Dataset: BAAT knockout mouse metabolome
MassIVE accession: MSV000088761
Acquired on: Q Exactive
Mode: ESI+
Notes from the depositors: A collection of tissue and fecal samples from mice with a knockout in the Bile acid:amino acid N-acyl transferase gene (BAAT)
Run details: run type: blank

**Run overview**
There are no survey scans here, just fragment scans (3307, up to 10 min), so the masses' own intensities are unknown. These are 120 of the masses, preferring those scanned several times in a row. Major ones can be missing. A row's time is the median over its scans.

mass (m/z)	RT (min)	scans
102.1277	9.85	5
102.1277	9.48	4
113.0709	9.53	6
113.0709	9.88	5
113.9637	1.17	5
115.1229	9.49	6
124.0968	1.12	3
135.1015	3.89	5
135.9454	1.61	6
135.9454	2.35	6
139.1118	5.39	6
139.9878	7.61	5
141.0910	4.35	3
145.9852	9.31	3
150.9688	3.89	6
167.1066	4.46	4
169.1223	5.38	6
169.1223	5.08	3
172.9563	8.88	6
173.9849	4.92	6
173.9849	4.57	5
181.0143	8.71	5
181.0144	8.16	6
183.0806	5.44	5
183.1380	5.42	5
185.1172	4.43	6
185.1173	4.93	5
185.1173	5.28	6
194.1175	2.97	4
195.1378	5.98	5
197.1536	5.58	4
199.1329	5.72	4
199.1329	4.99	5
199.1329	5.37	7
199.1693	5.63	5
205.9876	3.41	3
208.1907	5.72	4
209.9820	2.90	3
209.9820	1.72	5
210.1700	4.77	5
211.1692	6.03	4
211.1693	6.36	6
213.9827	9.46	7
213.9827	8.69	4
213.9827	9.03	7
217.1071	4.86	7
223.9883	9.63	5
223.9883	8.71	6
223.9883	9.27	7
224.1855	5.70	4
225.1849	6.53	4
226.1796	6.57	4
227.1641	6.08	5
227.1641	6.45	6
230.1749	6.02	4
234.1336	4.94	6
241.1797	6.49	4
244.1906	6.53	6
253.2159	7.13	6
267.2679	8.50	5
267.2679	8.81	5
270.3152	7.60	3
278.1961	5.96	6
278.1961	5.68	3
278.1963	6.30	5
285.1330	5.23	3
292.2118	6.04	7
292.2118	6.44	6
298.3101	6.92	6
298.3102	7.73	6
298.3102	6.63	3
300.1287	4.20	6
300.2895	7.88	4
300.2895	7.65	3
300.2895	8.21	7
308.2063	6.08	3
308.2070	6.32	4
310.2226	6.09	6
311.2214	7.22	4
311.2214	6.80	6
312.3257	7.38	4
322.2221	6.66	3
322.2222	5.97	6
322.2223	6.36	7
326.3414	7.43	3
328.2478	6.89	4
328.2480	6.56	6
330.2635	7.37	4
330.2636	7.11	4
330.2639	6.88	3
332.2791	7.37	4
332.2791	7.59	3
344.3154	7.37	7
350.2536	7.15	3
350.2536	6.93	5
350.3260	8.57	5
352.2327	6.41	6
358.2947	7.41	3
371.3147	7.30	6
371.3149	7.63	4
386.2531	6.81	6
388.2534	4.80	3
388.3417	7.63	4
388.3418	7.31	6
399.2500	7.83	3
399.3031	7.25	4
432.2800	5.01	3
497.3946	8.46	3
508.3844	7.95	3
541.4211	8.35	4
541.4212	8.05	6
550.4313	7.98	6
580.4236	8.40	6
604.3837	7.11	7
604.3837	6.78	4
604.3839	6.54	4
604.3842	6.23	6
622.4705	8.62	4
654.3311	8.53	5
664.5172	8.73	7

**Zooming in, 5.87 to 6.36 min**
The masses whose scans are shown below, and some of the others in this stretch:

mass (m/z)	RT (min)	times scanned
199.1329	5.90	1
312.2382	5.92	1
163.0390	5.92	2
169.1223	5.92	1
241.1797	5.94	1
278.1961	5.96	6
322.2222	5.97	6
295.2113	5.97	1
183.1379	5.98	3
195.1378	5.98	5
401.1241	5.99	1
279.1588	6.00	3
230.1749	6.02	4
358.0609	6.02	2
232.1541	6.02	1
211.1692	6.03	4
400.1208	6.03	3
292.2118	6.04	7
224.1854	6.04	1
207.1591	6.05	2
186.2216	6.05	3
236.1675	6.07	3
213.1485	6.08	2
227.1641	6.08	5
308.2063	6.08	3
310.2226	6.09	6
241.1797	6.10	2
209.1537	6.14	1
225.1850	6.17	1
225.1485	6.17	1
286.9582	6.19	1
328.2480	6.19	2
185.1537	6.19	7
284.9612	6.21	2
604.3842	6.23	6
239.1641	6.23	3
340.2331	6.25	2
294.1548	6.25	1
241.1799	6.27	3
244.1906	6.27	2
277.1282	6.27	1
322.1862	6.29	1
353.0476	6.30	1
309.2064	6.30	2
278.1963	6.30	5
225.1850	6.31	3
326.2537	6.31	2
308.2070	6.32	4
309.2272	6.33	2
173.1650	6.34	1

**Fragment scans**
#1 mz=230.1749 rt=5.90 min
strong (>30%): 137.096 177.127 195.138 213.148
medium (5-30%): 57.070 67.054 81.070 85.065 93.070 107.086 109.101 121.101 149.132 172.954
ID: Composition C12H24NO3+; not identified further. Estimated probability 1.00. Class: Lactones.
Peaks: 57.070 C4H9+ (C8H15NO3 lost); 67.054 C5H7+ (C7H17NO3 lost); 81.070 C6H9+ (C6H15NO3 lost); 85.065 C5H9O+ (C7H15NO2 lost); 93.070 C7H9+; 107.086 C8H11+; 109.101 C8H13+ (C4H11NO3 lost); 121.101 C9H13+; 137.096 C9H13O+; 149.132 C11H17+; 177.127 C12H17O+ (2 H2O + NH3 lost); 195.138 C12H19O2+ (H2O + NH3 lost); 213.148 C12H21O3+ (NH3 lost)

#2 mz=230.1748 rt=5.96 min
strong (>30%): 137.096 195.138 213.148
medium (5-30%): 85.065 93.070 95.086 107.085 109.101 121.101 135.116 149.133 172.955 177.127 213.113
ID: Composition C12H24NO3+; not identified further. Estimated probability 1.00.
Peaks: 85.065 C5H9O+ (C7H15NO2 lost); 93.070 C7H9+; 95.086 C7H11+ (C5H13NO3 lost); 107.085 C8H11+; 109.101 C8H13+ (C4H11NO3 lost); 121.101 C9H13+; 135.116 C10H15+; 137.096 C9H13O+; 149.133 C11H17+; 177.127 C12H17O+ (2 H2O + NH3 lost); 195.138 C12H19O2+ (H2O + NH3 lost); 213.148 C12H21O3+ (NH3 lost)

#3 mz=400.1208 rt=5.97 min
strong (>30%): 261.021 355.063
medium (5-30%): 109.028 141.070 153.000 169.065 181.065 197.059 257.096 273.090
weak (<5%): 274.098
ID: Tentative composition C21H22NO5S+. Estimated probability 0.77.
Peaks: 109.028 C6H5O2+; 141.070 C11H9+; 153.000 C7H5O2S+; 169.065 C12H9O+; 181.065 C13H9O+; 197.059 C13H9O2+; 257.096 C19H13O+; 261.021 C13H9O4S+ (C8H13NO lost); 273.090 C19H13O2+; 355.063 C19H15O5S+ (C2H7N lost)

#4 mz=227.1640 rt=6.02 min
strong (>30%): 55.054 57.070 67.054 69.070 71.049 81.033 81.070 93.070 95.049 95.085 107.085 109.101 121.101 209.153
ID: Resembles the [M+H]+ spectrum of FA 18:3;O (m/z 295.2268); the precursor differs by -C5H8. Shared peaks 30, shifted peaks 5. Likely C13H22O3, observed as [M+H]+. Treat the relationship as a lead only.
Peaks: 55.054 C4H7+ (C9H16O3 lost); 57.070 C4H9+ (C9H14O3 lost); 67.054 C5H7+ (C8H16O3 lost); 69.070 C5H9+ (C8H14O3 lost); 71.049 C4H7O+ (C9H16O2 lost); 81.033 C5H5O+ (C8H18O2 lost); 81.070 C6H9+ (C7H14O3 lost); 93.070 C7H9+ (C6H14O3 lost); 95.049 C6H7O+ (C7H16O2 lost); 95.085 C7H11+ (C6H12O3 lost); 107.085 C8H11+ (C5H12O3 lost); 109.101 C8H13+ (C5H10O3 lost); 121.101 C9H13+ (C4H10O3 lost); 209.153 C13H21O2+ (H2O lost)

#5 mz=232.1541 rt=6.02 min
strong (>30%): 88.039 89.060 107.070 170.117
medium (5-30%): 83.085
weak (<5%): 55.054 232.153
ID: Composition C11H22NO4+; not identified further. Estimated probability 1.00.
Peaks: 55.054 C4H7+ (C7H15NO4 lost); 83.085 C6H11+ (C5H11NO4 lost); 88.039 C3H6NO2+ (C8H16O2 lost); 89.060 C4H9O2+ (C7H13NO2 lost); 107.070 C4H11O3+ (C7H11NO lost); 170.117 C9H16NO2+ (C2H6O2 lost); 232.153 precursor

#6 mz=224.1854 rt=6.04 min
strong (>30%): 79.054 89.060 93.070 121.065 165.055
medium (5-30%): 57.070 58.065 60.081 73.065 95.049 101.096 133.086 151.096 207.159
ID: Composition C10H26NO4+; not identified further. Estimated probability 0.99. Class: Organooxygen compounds.
Peaks: 57.070 C4H9+; 73.065 C4H9O+; 79.054 C6H7+; 89.060 C4H9O2+; 93.070 C7H9+; 95.049 C6H7O+; 101.096 C6H13O+; 151.096 C6H15O4+ (C4H11N lost); 207.159 C10H23O4+ (NH3 lost)

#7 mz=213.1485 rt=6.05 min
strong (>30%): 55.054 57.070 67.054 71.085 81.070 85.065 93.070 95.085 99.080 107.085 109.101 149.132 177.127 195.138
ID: Likely formula C12H20O3 ([M+H]+, ion C12H21O3+). Estimated probability 0.84.
Peaks: 55.054 C4H7+ (C8H14O3 lost); 57.070 C4H9+ (C8H12O3 lost); 67.054 C5H7+ (C7H14O3 lost); 71.085 C5H11+ (C7H10O3 lost); 81.070 C6H9+ (C6H12O3 lost); 85.065 C5H9O+ (C7H12O2 lost); 93.070 C7H9+ (C5H12O3 lost); 95.085 C7H11+ (C5H10O3 lost); 99.080 C6H11O+ (C6H10O2 lost); 107.085 C8H11+ (C4H10O3 lost); 109.101 C8H13+ (C4H8O3 lost); 149.132 C11H17+ (CH2O2 + H2O lost); 177.127 C12H17O+ (2 H2O lost); 195.138 C12H19O2+ (H2O lost)

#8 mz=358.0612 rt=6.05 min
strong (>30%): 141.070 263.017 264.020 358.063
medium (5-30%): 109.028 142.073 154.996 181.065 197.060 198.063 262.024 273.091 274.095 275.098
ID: Likely metal adduct ion. Estimated probability 0.66.

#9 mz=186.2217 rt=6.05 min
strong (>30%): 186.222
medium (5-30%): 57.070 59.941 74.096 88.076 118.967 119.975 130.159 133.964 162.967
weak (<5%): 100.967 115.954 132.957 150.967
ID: Composition C12H28N+; not identified further.

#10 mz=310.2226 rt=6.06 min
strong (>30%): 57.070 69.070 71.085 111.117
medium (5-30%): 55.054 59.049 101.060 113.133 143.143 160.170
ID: Likely formula C14H28O6 ([M+NH4]+, ion C14H32NO6+). Estimated probability 0.86.
Peaks: 55.054 C4H7+; 57.070 C4H9+; 59.049 C3H7O+; 69.070 C5H9+; 71.085 C5H11+; 101.060 C5H9O2+; 111.117 C8H15+; 113.133 C8H17+ (C6H15NO6 lost); 143.143 C9H19O+ (C5H13NO5 lost); 160.170 C9H22NO+ (C5H10O5 lost)

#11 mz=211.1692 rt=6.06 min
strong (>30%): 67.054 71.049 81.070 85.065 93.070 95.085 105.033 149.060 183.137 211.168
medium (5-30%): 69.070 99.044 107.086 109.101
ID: Likely formula C13H22O2 ([M+H]+, ion C13H23O2+). Estimated probability 0.83.
Peaks: 67.054 C5H7+ (C8H16O2 lost); 69.070 C5H9+ (C8H14O2 lost); 71.049 C4H7O+ (C9H16O lost); 81.070 C6H9+ (C7H14O2 lost); 85.065 C5H9O+ (C8H14O lost); 93.070 C7H9+ (C6H14O2 lost); 95.085 C7H11+ (C6H12O2 lost); 99.044 C5H7O2+ (C8H16 lost); 107.086 C8H11+ (C5H12O2 lost); 109.101 C8H13+ (C5H10O2 lost); 183.137 C11H19O2+ (C2H4 lost); 211.168 precursor

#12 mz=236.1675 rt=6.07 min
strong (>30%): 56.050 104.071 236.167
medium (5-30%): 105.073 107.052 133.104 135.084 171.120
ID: Candidate ion formulas, none certain: C11H26NO2S+, score 0.88. If right, neutral C11H25NO2S, [M+H]+. Assuming C11H26NO2S+: peaks explained: 171.120 C10H19S+, 135.084 C6H15OS+, 133.104 C7H17S+, 107.052 C4H11OS+, 104.071 C4H10NO2+, 56.050 C3H6N+.

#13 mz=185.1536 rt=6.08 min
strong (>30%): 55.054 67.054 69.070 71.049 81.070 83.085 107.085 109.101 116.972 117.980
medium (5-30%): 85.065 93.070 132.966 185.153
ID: Likely formula C11H20O2 ([M+H]+, ion C11H21O2+). Estimated probability 0.94.
Peaks: 55.054 C4H7+ (C7H14O2 lost); 67.054 C5H7+ (C6H14O2 lost); 69.070 C5H9+ (C6H12O2 lost); 71.049 C4H7O+ (C7H14O lost); 81.070 C6H9+ (C5H12O2 lost); 83.085 C6H11+ (C5H10O2 lost); 85.065 C5H9O+ (C6H12O lost); 93.070 C7H9+; 107.085 C8H11+; 109.101 C8H13+ (C3H8O2 lost); 185.153 precursor

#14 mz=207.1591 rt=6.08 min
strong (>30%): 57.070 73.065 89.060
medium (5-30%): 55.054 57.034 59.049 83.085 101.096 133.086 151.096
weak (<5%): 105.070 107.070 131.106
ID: [M+H]+ of C10H22O4; a weak lead is Triethylene glycol monobutyl ether, CCCCOCCOCCOCCO or something close to it. Estimated probability 0.66.
Peaks: 55.054 C4H7+; 57.034 C3H5O+; 57.070 C4H9+ (C6H14O4 lost); 59.049 C3H7O+ (C7H16O3 lost); 73.065 C4H9O+ (C6H14O3 lost); 83.085 C6H11+; 89.060 C4H9O2+ (C6H14O2 lost); 101.096 C6H13O+ (C4H10O3 lost); 105.070 C8H9+; 107.070 C4H11O3+ (C6H12O lost); 131.106 C7H15O2+ (C3H8O2 lost); 133.086 C6H13O3+ (C4H10O lost); 151.096 C6H15O4+ (C4H8 lost)
Structure candidates for C10H22O4 [M+H]+, most likely first: Triethylene glycol monobutyl ether, CCCCOCCOCCOCCO 0.34; other 0.66

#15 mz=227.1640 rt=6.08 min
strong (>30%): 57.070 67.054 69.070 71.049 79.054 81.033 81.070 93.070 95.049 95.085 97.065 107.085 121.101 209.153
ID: Composition C13H23O3+; not identified further. Estimated probability 1.00.
Peaks: 57.070 C4H9+ (C9H14O3 lost); 67.054 C5H7+ (C8H16O3 lost); 69.070 C5H9+ (C8H14O3 lost); 71.049 C4H7O+ (C9H16O2 lost); 79.054 C6H7+ (C7H16O3 lost); 81.033 C5H5O+ (C8H18O2 lost); 81.070 C6H9+ (C7H14O3 lost); 93.070 C7H9+ (C6H14O3 lost); 95.049 C6H7O+ (C7H16O2 lost); 95.085 C7H11+ (C6H12O3 lost); 97.065 C6H9O+ (C7H14O2 lost); 107.085 C8H11+ (C5H12O3 lost); 121.101 C9H13+ (C4H10O3 lost); 209.153 C13H21O2+ (H2O lost)

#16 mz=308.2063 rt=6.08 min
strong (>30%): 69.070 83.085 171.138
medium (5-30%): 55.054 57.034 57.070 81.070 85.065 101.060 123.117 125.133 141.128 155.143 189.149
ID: Tentative composition C14H30NO6+. Estimated probability 0.51.
Peaks: 55.054 C4H7+; 57.034 C3H5O+; 57.070 C4H9+; 69.070 C5H9+; 81.070 C6H9+; 83.085 C6H11+; 85.065 C5H9O+; 101.060 C5H9O2+; 123.117 C9H15+; 125.133 C9H17+ (C5H13NO6 lost); 141.128 C9H17O+ (C5H13NO5 lost); 155.143 C10H19O+ (C4H11NO5 lost); 171.138 C10H19O2+ (C4H11NO4 lost); 189.149 C10H21O3+ (C4H9NO3 lost)

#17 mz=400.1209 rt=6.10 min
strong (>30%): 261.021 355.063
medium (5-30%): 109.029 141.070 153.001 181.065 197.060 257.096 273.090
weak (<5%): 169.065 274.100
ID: Tentative composition C21H22NO5S+. Estimated probability 0.77.
Peaks: 109.029 C6H5O2+; 141.070 C11H9+; 153.001 C7H5O2S+; 169.065 C12H9O+; 181.065 C13H9O+; 197.060 C13H9O2+; 257.096 C19H13O+; 261.021 C13H9O4S+ (C8H13NO lost); 273.090 C19H13O2+; 355.063 C19H15O5S+ (C2H7N lost)

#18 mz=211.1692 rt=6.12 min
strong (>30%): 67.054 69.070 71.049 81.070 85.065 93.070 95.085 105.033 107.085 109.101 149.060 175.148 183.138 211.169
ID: Likely formula C13H22O2 ([M+H]+, ion C13H23O2+). Estimated probability 0.82.
Peaks: 67.054 C5H7+ (C8H16O2 lost); 69.070 C5H9+ (C8H14O2 lost); 71.049 C4H7O+ (C9H16O lost); 81.070 C6H9+ (C7H14O2 lost); 85.065 C5H9O+ (C8H14O lost); 93.070 C7H9+ (C6H14O2 lost); 95.085 C7H11+ (C6H12O2 lost); 107.085 C8H11+ (C5H12O2 lost); 109.101 C8H13+ (C5H10O2 lost); 175.148 C13H19+ (2 H2O lost); 183.138 C11H19O2+ (C2H4 lost); 211.169 precursor

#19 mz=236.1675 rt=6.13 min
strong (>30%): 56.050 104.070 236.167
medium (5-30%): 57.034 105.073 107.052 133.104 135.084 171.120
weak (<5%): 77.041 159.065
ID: Candidate ion formulas, none certain: C11H26NO2S+, score 0.88. If right, neutral C11H25NO2S, [M+H]+. Assuming C11H26NO2S+: assigned ions: 171.120 C10H19S+, 135.084 C6H15OS+, 133.104 C7H17S+, 107.052 C4H11OS+, 104.070 C4H10NO2+, 77.041 C3H9S+, 57.034 C3H5O+, 56.050 C3H6N+.

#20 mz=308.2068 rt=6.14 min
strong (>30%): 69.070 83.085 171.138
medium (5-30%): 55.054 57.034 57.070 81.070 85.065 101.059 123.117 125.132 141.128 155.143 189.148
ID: Tentative composition C14H30NO6+. Estimated probability 0.51.
Peaks: 55.054 C4H7+; 57.034 C3H5O+; 57.070 C4H9+; 69.070 C5H9+; 81.070 C6H9+; 83.085 C6H11+; 85.065 C5H9O+; 101.059 C5H9O2+; 123.117 C9H15+; 125.132 C9H17+ (C5H13NO6 lost); 141.128 C9H17O+ (C5H13NO5 lost); 155.143 C10H19O+ (C4H11NO5 lost); 171.138 C10H19O2+ (C4H11NO4 lost); 189.148 C10H21O3+ (C4H9NO3 lost)

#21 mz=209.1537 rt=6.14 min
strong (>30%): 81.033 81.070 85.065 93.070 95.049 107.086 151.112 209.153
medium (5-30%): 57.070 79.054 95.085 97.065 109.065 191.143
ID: Comes out with scan 4, and together they fit one molecule, C13H22O3, as [M+H]+ there and [M+H-H2O]+ here. That would make the ion C13H21O2+.
Peaks: 57.070 C4H9+ (C9H12O2 lost); 79.054 C6H7+ (C7H14O2 lost); 81.033 C5H5O+ (C8H16O lost); 81.070 C6H9+ (C7H12O2 lost); 85.065 C5H9O+ (C8H12O lost); 93.070 C7H9+ (C6H12O2 lost); 95.049 C6H7O+ (C7H14O lost); 95.085 C7H11+ (C6H10O2 lost); 97.065 C6H9O+ (C7H12O lost); 107.086 C8H11+ (C5H10O2 lost); 109.065 C7H9O+ (C6H12O lost); 151.112 C10H15O+ (C3H6O lost); 191.143 C13H19O+ (H2O lost); 209.153 precursor

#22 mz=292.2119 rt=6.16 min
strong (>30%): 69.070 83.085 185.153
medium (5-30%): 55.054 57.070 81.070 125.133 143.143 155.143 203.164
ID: Likely formula C14H26O5 ([M+NH4]+, ion C14H30NO5+). Estimated probability 0.86.
Peaks: 55.054 C4H7+; 57.070 C4H9+; 69.070 C5H9+; 81.070 C6H9+; 83.085 C6H11+; 125.133 C9H17+ (C5H13NO5 lost); 143.143 C9H19O+ (C5H11NO4 lost); 155.143 C10H19O+ (C4H11NO4 lost); 185.153 C11H21O2+ (C3H9NO3 lost); 203.164 C11H23O3+ (C3H7NO2 lost)

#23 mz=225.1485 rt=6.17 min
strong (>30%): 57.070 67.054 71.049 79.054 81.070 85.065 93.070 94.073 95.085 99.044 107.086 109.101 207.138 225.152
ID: Composition C13H21O3+; not identified further. Estimated probability 0.99.
Peaks: 57.070 C4H9+ (C9H12O3 lost); 67.054 C5H7+ (C8H14O3 lost); 71.049 C4H7O+ (C9H14O2 lost); 79.054 C6H7+ (C7H14O3 lost); 81.070 C6H9+ (C7H12O3 lost); 85.065 C5H9O+ (C8H12O2 lost); 93.070 C7H9+ (C6H12O3 lost); 95.085 C7H11+ (C6H10O3 lost); 99.044 C5H7O2+ (C8H14O lost); 107.086 C8H11+ (C5H10O3 lost); 109.101 C8H13+ (C5H8O3 lost); 207.138 C13H19O2+ (H2O lost)

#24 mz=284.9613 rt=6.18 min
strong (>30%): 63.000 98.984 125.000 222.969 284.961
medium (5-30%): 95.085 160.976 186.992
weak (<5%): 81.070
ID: Tris(2-chloroethyl) phosphate, C6H12Cl3O4P, [M+H]+, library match (level 2). SMILES O=P(OCCCl)(OCCCl)OCCCl

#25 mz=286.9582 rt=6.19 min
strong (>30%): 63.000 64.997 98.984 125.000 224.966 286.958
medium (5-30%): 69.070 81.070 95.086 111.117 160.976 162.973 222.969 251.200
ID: Likely formula C6H12Cl3O4P ([M+H]+, ion C6H13Cl3O4P+). The selected precursor is its M+2 isotope peak. Estimated probability 0.76.

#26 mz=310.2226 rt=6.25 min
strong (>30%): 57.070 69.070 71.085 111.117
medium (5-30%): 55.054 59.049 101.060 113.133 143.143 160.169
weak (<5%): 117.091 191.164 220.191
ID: Composition C14H32NO6+; not identified further. Estimated probability 0.93.
Peaks: 55.054 C4H7+; 57.070 C4H9+; 59.049 C3H7O+; 69.070 C5H9+; 71.085 C5H11+; 101.060 C5H9O2+; 111.117 C8H15+; 113.133 C8H17+ (C6H15NO6 lost); 117.091 C6H13O2+ (C8H19NO4 lost); 143.143 C9H19O+ (C5H13NO5 lost); 160.169 C9H22NO+ (C5H10O5 lost); 191.164 C10H23O3+ (C4H9NO3 lost); 220.191 C11H26NO3+ (C3H6O3 lost)

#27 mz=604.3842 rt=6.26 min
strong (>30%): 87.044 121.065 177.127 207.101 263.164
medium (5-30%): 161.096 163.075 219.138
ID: [M+NH4]+ of C34H50O8: Cc1cc(CCC(=O)OCCOCCOCCOC(=O)CCc2cc(C)c(O)c(C(C)(C)C)c2)cc(C(C)(C)C)c1O, or an isomer much like it. Estimated probability 0.93. Class: Benzene and substituted derivatives.
Peaks: 87.044 C4H7O2+; 121.065 C8H9O+; 161.096 C11H13O+; 163.075 C10H11O2+; 177.127 C12H17O+; 207.101 C12H15O3+; 219.138 C14H19O2+; 263.164 C16H23O3+
Structure candidates for C34H50O8 [M+NH4]+, most likely first: Cc1cc(CCC(=O)OCCOCCOCCOC(=O)CCc2cc(C)c(O)c(C(C)(C)C)c2)cc(C(C)(C)C)c1O 0.48; other 0.52

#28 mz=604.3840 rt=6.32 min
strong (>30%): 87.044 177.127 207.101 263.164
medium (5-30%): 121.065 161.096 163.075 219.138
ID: [M+NH4]+ of C34H50O8: Cc1cc(CCC(=O)OCCOCCOCCOC(=O)CCc2cc(C)c(O)c(C(C)(C)C)c2)cc(C(C)(C)C)c1O, or an isomer much like it. Estimated probability 0.93.
Peaks: 87.044 C4H7O2+; 121.065 C8H9O+; 161.096 C11H13O+; 163.075 C10H11O2+; 177.127 C12H17O+; 207.101 C12H15O3+; 219.138 C14H19O2+; 263.164 C16H23O3+
Structure candidates for C34H50O8 [M+NH4]+, most likely first: Cc1cc(CCC(=O)OCCOCCOCCOC(=O)CCc2cc(C)c(O)c(C(C)(C)C)c2)cc(C(C)(C)C)c1O 0.48; other 0.52

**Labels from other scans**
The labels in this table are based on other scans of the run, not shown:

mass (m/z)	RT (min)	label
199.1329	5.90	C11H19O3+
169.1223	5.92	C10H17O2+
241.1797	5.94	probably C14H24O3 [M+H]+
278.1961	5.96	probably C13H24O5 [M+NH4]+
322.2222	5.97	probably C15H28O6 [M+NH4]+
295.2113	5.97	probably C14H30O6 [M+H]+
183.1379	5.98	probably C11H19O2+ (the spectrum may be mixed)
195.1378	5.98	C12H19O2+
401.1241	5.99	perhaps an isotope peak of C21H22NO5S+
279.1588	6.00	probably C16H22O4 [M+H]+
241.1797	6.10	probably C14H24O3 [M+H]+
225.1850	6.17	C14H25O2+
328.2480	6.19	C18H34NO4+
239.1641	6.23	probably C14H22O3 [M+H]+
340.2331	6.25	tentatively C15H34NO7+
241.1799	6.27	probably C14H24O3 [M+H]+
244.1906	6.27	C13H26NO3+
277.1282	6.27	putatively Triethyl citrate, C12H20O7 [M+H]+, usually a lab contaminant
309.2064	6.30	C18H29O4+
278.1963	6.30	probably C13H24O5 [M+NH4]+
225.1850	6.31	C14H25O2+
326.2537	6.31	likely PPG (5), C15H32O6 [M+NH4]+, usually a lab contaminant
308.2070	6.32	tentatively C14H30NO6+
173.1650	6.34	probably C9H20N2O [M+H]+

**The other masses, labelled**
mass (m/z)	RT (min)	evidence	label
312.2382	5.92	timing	probably [M+NH4]+ of the molecule that gives 295.2113 (C14H30O6)
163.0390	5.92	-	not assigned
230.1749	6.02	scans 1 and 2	C12H24NO3+
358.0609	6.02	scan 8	probably a metal adduct ion
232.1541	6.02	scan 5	C11H22NO4+
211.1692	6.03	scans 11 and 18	probably C13H22O2 [M+H]+
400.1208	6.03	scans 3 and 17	tentatively C21H22NO5S+
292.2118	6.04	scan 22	probably C14H26O5 [M+NH4]+
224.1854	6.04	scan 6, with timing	probably [M+NH4]+ of the molecule that gives 207.1591 (tentatively Triethylene glycol monobutyl ether or an isomer), usually a lab contaminant
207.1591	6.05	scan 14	tentatively Triethylene glycol monobutyl ether or an isomer, C10H22O4 [M+H]+, usually a lab contaminant
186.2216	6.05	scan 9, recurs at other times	probably C12H28N+ (perhaps background, or a peak's tail)
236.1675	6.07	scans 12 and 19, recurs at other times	not assigned (perhaps background, or a peak's tail)
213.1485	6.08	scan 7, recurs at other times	probably C12H20O3 [M+H]+ (perhaps background, or a peak's tail)
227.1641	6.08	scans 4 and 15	probably C13H22O3 [M+H]+
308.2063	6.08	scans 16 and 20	tentatively C14H30NO6+
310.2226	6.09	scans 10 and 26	probably C14H28O6 [M+NH4]+
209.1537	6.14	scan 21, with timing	probably [M+H-H2O]+ of the molecule that gives 227.1641 (C13H22O3)
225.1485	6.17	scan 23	C13H21O3+
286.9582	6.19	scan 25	perhaps an isotope peak of C6H13Cl3O4P+
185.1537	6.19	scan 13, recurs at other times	probably C11H20O2 [M+H]+ (perhaps background, or a peak's tail)
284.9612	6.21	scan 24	putatively Tris(2-chloroethyl) phosphate, C6H12Cl3O4P [M+H]+, usually a lab contaminant
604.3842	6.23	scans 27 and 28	Cc1cc(CCC(=O)OCCOCCOCCOC(=O)CCc2cc(C)c(O)c(C(C)(C)C)c2)cc(C(C)(C)C)c1O or an isomer, C34H50O8 [M+NH4]+, usually a lab contaminant
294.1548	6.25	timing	probably [M+NH4]+ of the molecule that gives 277.1282 (putatively Triethyl citrate), usually a lab contaminant
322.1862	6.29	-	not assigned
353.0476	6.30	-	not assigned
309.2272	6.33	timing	probably [M+H]+ of the molecule that gives 326.2537 (likely PPG (5)), usually a lab contaminant

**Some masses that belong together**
- At 5.97 min, 2 masses probably come from one molecule, C14H30O6: 295.2113 [M+H]+ and 312.2382 [M+NH4]+.
- At 6.05 min, 2 masses probably come from one molecule, tentatively Triethylene glycol monobutyl ether or an isomer (C10H22O4), usually a lab contaminant: 207.1591 [M+H]+ and 224.1854 [M+NH4]+.
- At 6.08 min, 2 masses probably come from one molecule, C13H22O3: 227.1641 [M+H]+ and 209.1537 [M+H-H2O]+.
- At 6.27 min, 2 masses probably come from one molecule, putatively Triethyl citrate (C12H20O7), usually a lab contaminant: 277.1282 [M+H]+ and 294.1548 [M+NH4]+.
- At 6.31 min, 2 masses probably come from one molecule, likely PPG (5) (C15H32O6), usually a lab contaminant: 326.2537 [M+NH4]+ and 309.2272 [M+H]+.